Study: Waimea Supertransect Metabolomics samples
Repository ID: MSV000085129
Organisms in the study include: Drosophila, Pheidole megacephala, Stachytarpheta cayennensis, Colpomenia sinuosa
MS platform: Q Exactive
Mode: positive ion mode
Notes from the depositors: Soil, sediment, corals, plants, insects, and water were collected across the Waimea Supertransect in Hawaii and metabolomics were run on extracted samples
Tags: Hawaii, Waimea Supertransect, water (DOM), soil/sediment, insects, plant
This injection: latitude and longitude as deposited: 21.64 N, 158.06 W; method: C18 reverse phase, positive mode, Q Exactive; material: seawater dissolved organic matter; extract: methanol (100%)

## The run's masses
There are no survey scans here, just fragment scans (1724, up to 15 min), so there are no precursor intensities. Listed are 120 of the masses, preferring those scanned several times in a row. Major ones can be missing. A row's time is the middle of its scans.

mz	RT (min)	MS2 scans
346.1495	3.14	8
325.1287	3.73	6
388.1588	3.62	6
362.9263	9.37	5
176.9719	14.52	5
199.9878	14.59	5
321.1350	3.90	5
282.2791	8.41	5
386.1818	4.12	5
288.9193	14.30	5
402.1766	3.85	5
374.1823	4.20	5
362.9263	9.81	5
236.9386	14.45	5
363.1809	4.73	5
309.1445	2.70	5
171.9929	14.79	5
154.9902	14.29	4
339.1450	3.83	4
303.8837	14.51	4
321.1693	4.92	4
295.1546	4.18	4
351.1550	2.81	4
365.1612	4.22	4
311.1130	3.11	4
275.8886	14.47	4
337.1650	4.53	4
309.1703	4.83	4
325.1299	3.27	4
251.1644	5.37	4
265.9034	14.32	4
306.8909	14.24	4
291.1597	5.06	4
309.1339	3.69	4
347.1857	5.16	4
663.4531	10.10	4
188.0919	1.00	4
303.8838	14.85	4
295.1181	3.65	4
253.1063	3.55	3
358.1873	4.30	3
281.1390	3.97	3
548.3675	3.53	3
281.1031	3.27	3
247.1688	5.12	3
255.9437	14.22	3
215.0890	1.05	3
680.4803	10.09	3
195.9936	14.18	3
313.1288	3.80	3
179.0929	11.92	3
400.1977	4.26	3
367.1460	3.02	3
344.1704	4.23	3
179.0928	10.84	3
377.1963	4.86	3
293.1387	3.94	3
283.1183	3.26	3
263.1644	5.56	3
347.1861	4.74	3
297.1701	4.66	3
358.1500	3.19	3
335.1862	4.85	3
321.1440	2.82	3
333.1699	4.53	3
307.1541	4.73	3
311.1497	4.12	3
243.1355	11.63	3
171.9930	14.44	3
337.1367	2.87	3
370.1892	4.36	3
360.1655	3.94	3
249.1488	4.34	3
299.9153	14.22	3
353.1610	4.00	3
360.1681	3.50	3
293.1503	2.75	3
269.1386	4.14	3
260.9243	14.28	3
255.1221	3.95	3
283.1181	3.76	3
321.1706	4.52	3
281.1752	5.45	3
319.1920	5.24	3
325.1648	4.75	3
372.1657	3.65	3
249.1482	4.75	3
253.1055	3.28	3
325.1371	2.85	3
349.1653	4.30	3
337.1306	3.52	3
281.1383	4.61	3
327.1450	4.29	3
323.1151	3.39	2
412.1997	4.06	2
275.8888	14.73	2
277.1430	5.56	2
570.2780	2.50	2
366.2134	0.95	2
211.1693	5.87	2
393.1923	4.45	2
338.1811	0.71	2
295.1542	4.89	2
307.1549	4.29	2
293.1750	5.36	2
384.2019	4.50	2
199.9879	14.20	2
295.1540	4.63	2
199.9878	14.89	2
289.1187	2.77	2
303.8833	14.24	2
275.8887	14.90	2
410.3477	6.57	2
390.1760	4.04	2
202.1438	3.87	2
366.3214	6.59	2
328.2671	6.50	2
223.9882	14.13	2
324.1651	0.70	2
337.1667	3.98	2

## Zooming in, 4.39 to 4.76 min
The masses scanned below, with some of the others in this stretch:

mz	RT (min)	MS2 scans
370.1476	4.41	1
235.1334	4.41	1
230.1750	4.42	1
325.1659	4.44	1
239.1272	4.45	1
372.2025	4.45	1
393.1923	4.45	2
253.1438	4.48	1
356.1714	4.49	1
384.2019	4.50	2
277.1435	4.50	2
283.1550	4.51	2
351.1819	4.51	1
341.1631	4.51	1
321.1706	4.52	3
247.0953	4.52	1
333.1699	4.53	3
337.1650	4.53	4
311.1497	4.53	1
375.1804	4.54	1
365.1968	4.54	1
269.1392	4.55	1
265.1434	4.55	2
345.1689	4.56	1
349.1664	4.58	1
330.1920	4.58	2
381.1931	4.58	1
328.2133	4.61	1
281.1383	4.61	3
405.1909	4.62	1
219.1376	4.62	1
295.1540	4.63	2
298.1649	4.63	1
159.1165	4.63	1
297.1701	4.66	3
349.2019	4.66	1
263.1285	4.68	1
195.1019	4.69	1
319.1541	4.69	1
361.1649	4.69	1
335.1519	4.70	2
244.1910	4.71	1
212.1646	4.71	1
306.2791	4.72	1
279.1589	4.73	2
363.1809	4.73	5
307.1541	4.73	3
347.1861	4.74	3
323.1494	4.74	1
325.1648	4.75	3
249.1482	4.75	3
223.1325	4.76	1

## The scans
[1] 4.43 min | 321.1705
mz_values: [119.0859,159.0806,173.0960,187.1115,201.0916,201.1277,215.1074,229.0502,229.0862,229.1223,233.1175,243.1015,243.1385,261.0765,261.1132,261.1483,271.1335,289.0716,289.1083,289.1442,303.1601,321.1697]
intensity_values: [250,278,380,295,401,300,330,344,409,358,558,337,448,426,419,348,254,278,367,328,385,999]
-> Peaks explained: 303.1601 C18H23O4+, 261.1132 C15H17O4+, 243.1385 C16H19O2+, 233.1175 C14H17O3+, 201.0916 C13H13O2+, 173.0960 C12H13O+. Ion formula C18H25O5+; adduct and structure open.

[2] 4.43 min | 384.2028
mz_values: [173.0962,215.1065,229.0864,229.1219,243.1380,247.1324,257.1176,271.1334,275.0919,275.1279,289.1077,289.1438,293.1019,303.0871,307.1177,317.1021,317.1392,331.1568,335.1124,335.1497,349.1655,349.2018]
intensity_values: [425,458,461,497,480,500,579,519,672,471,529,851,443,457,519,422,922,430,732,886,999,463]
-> Fragments: 349.1655 C19H25O6+, 335.1497 C18H23O6+, 317.1392 C18H21O5+, 289.1438 C17H21O4+. C19H30NO7+; most likely C19H26O7 as [M+NH4]+. No structure assigned.

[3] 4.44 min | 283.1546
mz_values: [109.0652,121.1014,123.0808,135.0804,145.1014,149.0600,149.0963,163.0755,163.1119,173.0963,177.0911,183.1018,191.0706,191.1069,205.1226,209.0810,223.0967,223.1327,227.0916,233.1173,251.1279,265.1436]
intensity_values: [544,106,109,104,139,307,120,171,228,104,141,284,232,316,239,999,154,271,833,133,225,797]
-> Assigned product ions: 265.1436 C15H21O4+, 227.0916 C11H15O5+, 209.0810 C11H13O4+, 109.0652 C7H9O+. Ion formula C15H23O5+; adduct and structure open.

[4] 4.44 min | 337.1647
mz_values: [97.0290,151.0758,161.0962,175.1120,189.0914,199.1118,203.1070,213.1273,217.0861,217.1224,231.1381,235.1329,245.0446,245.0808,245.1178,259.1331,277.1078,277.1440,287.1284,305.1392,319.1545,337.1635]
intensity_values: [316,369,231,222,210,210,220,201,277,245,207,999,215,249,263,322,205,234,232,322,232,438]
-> Assigned product ions: 305.1392 C17H21O5+, 235.1329 C14H19O3+, 151.0758 C9H11O2+. Ion formula C18H25O6+; adduct and structure open.

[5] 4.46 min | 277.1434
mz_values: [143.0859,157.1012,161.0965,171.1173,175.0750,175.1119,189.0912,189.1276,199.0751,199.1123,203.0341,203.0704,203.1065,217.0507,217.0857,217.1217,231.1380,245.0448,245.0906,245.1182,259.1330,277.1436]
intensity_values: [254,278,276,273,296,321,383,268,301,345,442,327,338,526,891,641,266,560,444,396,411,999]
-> Fragments: 259.1330 C16H19O3+, 245.1182 C15H17O3+, 217.0857 C13H13O3+, 189.0912 C12H13O2+. Ion formula C16H21O4+; adduct and structure open.

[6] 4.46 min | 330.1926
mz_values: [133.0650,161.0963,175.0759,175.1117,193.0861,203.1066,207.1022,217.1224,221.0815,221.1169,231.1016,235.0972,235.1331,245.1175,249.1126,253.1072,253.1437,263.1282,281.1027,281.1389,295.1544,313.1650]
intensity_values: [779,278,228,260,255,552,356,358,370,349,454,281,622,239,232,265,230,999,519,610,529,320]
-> Assigned product ions: 281.1389 C15H21O5+, 263.1282 C15H19O4+, 235.1331 C14H19O3+, 133.0650 C9H9O+. C16H28NO6+; most likely C16H24O6 as [M+NH4]+. No structure assigned.

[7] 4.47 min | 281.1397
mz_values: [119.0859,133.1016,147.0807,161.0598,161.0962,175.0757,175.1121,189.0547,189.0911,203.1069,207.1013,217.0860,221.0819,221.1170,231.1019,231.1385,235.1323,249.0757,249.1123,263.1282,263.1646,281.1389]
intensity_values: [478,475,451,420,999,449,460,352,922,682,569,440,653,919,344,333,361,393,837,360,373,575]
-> Assigned product ions: 189.0911 C12H13O2+, 161.0962 C11H13O+. Ion formula C15H21O5+; adduct and structure open.

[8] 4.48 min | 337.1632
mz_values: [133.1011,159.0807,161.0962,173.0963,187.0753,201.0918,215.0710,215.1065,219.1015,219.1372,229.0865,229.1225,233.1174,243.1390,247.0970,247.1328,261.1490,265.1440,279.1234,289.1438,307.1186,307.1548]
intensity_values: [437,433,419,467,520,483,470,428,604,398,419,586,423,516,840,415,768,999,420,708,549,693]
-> Neutral losses: CH2O to 307.1548. Ion formula probably C18H25O6+. A better scan would help confirm this.

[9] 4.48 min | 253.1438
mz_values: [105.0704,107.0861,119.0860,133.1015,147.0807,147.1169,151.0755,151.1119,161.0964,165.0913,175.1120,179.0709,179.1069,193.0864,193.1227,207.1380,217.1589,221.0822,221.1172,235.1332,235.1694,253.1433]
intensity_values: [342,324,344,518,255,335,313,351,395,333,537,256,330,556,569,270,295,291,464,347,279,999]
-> Fragment formulas: 193.1227 C12H17O2+, 193.0864 C11H13O3+, 175.1120 C12H15O+, 133.1015 C10H13+. Ion formula C14H21O4+; adduct and structure open.

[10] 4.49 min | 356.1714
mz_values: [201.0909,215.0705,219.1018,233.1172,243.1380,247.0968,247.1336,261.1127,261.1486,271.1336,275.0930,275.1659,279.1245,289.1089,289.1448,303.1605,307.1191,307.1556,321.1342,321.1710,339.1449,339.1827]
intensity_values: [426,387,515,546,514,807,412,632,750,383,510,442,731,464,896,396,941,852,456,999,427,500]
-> Neutral losses: NH3 to 339.1449, H2O + NH3 to 321.1342. Assigned product ions: 307.1191 C16H19O6+, 279.1245 C15H19O5+, 261.1486 C16H21O3+, 247.0968 C14H15O4+. C17H26NO7+; most likely C17H22O7 as [M+NH4]+. No structure assigned.

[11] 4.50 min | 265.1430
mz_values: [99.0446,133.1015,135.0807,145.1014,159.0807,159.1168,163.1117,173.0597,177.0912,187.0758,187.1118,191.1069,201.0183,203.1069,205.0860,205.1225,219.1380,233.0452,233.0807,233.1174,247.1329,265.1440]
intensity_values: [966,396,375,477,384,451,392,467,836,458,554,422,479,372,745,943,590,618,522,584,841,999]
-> Fragment formulas: 205.1225 C13H17O2+, 99.0446 C5H7O2+. Ion formula C15H21O4+; adduct and structure open.

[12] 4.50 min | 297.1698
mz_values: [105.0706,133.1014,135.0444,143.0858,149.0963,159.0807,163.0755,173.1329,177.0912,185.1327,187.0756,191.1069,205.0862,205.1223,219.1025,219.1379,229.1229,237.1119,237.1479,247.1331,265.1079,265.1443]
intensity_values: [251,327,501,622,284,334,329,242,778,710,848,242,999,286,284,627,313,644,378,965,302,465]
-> Neutral losses: CH4O to 265.1443. Peaks explained: 247.1331 C15H19O3+, 185.1327 C14H17+, 177.0912 C11H13O2+. Ion formula C16H25O5+; adduct and structure open.

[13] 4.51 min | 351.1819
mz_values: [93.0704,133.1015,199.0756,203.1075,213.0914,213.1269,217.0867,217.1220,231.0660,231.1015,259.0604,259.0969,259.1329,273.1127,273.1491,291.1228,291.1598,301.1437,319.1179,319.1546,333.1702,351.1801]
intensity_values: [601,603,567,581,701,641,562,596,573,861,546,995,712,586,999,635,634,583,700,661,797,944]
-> Fragments: 333.1702 C19H25O5+, 273.1491 C17H21O3+, 259.1329 C16H19O3+, 231.1015 C14H15O3+. Ion formula C19H27O6+; adduct and structure open.

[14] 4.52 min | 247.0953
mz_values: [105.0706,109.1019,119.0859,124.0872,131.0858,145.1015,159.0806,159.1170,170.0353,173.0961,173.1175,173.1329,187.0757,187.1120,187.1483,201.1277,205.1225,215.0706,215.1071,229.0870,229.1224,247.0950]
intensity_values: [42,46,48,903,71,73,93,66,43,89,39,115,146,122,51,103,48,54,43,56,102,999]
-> Neutral losses: C2H4O2 to 187.0757. By mass alone: 159.1170 C12H15+, 145.1015 C11H13+, 131.0858 C10H11+, 119.0859 C9H11+, 109.1019 C8H13+.

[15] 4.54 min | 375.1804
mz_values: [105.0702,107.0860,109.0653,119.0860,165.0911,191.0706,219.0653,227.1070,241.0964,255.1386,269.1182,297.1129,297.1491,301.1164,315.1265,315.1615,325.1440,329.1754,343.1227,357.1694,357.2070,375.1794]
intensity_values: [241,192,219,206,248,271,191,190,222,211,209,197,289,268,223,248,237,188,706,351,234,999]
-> Neutral losses: H2O to 357.1694, CH2O2 to 329.1754, C2H4O2 to 315.1615. Peaks explained: 357.1694 C21H25O5+, 315.1615 C19H23O4+, 297.1491 C19H21O3+, 191.0706 C11H11O3+, 165.0911 C10H13O2+, 105.0702 C8H9+. C21H27O6+; most likely C21H26O6 as [M+H]+. No structure assigned.

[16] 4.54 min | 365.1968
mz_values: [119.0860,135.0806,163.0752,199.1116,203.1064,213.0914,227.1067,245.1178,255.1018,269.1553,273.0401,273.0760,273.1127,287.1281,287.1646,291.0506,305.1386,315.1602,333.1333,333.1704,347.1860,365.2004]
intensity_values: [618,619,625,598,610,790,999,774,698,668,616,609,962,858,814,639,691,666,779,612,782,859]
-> Neutral losses: H2O to 347.1860, CH4O to 333.1704. Fragment formulas: 347.1860 C20H27O5+, 305.1386 C17H21O5+, 287.1646 C18H23O3+, 287.1281 C17H19O4+, 269.1553 C18H21O2+, 245.1178 C15H17O3+. Ion formula C20H29O6+; adduct and structure open.

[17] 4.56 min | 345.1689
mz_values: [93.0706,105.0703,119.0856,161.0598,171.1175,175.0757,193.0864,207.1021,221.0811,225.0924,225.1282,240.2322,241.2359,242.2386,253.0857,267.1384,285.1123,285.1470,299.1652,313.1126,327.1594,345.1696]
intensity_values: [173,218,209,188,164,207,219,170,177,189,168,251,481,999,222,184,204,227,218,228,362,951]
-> Neutral losses: H2O to 327.1594, CH2O2 to 299.1652. Assigned ions: 327.1594 C20H23O4+, 193.0864 C11H13O3+, 105.0703 C8H9+. Ion formula probably C20H25O5+.

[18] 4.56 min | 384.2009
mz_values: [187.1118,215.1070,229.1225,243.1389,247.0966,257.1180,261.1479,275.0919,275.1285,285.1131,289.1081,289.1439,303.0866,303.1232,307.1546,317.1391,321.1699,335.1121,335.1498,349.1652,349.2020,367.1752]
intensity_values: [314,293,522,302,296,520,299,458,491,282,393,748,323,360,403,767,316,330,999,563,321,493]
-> Assigned ions: 335.1498 C18H23O6+, 317.1391 C18H21O5+. C19H30NO7+; most likely C19H26O7 as [M+NH4]+. No structure assigned.

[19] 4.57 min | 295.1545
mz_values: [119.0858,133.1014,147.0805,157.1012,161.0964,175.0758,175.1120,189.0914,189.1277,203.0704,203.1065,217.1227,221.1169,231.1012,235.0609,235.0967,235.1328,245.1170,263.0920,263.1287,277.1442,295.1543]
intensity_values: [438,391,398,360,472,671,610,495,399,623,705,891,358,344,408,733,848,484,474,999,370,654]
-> Elutes with scan 6, and together they fit one molecule, C16H24O6, as [M+NH4]+ there and [M+H-H2O]+ here. So this ion is probably C16H23O5+.

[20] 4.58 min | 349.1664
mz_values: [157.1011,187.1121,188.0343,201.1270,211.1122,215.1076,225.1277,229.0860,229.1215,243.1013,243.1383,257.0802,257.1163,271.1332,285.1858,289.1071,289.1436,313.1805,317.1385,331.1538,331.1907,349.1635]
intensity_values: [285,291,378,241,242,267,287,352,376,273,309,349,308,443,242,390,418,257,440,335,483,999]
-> Appears at about the same time as scan 2, and together they fit one molecule, C19H26O7, as [M+NH4]+ there and [M+H-H2O]+ here. That would make the ion C19H25O6+.

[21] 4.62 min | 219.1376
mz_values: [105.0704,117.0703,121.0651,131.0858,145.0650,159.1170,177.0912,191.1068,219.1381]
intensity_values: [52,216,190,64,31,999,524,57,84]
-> Assigned product ions: 177.0912 C11H13O2+, 159.1170 C12H15+, 121.0651 C8H9O+, 117.0703 C9H9+. Ion formula C14H19O2+; adduct and structure open.

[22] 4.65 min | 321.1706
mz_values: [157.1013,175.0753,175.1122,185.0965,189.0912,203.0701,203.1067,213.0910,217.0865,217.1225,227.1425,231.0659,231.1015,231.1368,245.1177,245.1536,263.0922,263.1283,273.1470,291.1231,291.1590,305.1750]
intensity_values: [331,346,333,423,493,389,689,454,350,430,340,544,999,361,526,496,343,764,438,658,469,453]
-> Neutral losses: C6H10O4 to 175.1122. Fragments: 263.1283 C15H19O4+, 231.1015 C14H15O3+, 203.1067 C13H15O2+. Ion formula probably C18H25O5+.

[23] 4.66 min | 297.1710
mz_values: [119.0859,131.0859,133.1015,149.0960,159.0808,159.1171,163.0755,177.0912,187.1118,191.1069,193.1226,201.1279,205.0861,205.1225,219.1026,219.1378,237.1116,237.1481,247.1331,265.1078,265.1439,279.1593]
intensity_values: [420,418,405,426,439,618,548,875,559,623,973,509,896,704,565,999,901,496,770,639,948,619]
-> C16H25O5+; most likely C16H24O5 as [M+H]+. No structure assigned.

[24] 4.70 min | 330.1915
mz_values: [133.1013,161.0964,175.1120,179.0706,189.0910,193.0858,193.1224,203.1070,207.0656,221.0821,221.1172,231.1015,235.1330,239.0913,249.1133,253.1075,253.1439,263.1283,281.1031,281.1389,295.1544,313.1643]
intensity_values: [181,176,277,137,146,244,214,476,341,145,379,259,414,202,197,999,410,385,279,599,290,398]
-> Peaks explained: 281.1389 C15H21O5+, 253.1075 C13H17O5+. C16H28NO6+; most likely C16H24O6 as [M+NH4]+. No structure assigned.

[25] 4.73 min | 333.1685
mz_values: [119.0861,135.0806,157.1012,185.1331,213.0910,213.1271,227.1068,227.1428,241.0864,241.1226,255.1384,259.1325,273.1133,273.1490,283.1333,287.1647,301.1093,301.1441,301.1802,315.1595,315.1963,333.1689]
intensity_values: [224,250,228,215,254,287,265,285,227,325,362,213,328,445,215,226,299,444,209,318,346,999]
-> Fragments: 301.1441 C18H21O4+, 273.1490 C17H21O3+, 273.1133 C16H17O4+, 255.1384 C17H19O2+. Ion formula C19H25O5+; adduct and structure open.

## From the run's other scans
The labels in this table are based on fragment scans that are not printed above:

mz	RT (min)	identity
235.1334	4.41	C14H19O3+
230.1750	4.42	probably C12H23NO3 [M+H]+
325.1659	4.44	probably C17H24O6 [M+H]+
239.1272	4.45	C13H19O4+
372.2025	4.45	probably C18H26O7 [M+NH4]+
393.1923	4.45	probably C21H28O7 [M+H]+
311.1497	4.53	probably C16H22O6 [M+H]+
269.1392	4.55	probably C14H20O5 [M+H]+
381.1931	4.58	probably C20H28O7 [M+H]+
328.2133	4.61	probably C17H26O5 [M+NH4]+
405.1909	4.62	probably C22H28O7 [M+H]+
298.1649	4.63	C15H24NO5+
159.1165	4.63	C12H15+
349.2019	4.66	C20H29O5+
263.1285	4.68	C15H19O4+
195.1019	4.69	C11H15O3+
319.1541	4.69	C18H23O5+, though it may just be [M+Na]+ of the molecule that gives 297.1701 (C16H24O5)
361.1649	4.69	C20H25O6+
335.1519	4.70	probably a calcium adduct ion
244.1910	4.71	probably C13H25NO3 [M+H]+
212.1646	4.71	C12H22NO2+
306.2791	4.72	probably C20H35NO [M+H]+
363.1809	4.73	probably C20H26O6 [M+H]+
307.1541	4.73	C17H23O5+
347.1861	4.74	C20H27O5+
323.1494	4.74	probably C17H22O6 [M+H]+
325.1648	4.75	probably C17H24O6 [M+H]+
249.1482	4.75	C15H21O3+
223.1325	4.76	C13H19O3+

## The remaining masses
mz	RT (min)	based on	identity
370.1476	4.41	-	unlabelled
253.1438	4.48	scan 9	C14H21O4+
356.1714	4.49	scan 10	probably C17H22O7 [M+NH4]+
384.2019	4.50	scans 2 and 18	probably C19H26O7 [M+NH4]+
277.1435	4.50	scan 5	C16H21O4+
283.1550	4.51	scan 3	C15H23O5+
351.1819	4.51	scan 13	C19H27O6+
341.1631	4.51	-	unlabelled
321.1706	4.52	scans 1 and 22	C18H25O5+
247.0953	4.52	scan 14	unlabelled
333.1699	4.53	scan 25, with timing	C19H25O5+, though it may just be [M+Na]+ of the molecule that gives 328.2133 (C17H26O5)
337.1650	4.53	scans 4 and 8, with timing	probably [M+H-H2O]+ of the molecule that gives 372.2025 (C18H26O7)
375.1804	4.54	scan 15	probably C21H26O6 [M+H]+
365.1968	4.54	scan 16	C20H29O6+
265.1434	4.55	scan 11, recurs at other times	C15H21O4+ (perhaps background, or a peak's tail)
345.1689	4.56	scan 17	tentatively C20H25O5+
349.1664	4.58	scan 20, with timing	probably [M+H-H2O]+ of the molecule that gives 384.2019 (C19H26O7)
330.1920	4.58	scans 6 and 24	probably C16H24O6 [M+NH4]+
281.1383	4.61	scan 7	C15H21O5+
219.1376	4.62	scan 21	C14H19O2+
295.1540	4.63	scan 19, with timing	probably [M+H-H2O]+ of the molecule that gives 330.1920 (C16H24O6)
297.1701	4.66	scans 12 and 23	probably C16H24O5 [M+H]+
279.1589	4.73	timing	probably [M+H-H2O]+ of the molecule that gives 297.1701 (C16H24O5)

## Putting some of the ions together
- At 4.45 min, 2 masses probably come from one molecule, C18H26O7: 372.2025 [M+NH4]+ and 337.1650 [M+H-H2O]+.
- At 4.50 min, 2 masses probably come from one molecule, C19H26O7: 384.2019 [M+NH4]+ and 349.1664 [M+H-H2O]+.
- At 4.58 min, 2 masses probably come from one molecule, C16H24O6: 330.1920 [M+NH4]+ and 295.1540 [M+H-H2O]+.
- At 4.66 min, 2 masses probably come from one molecule, C16H24O5: 297.1701 [M+H]+ and 279.1589 [M+H-H2O]+.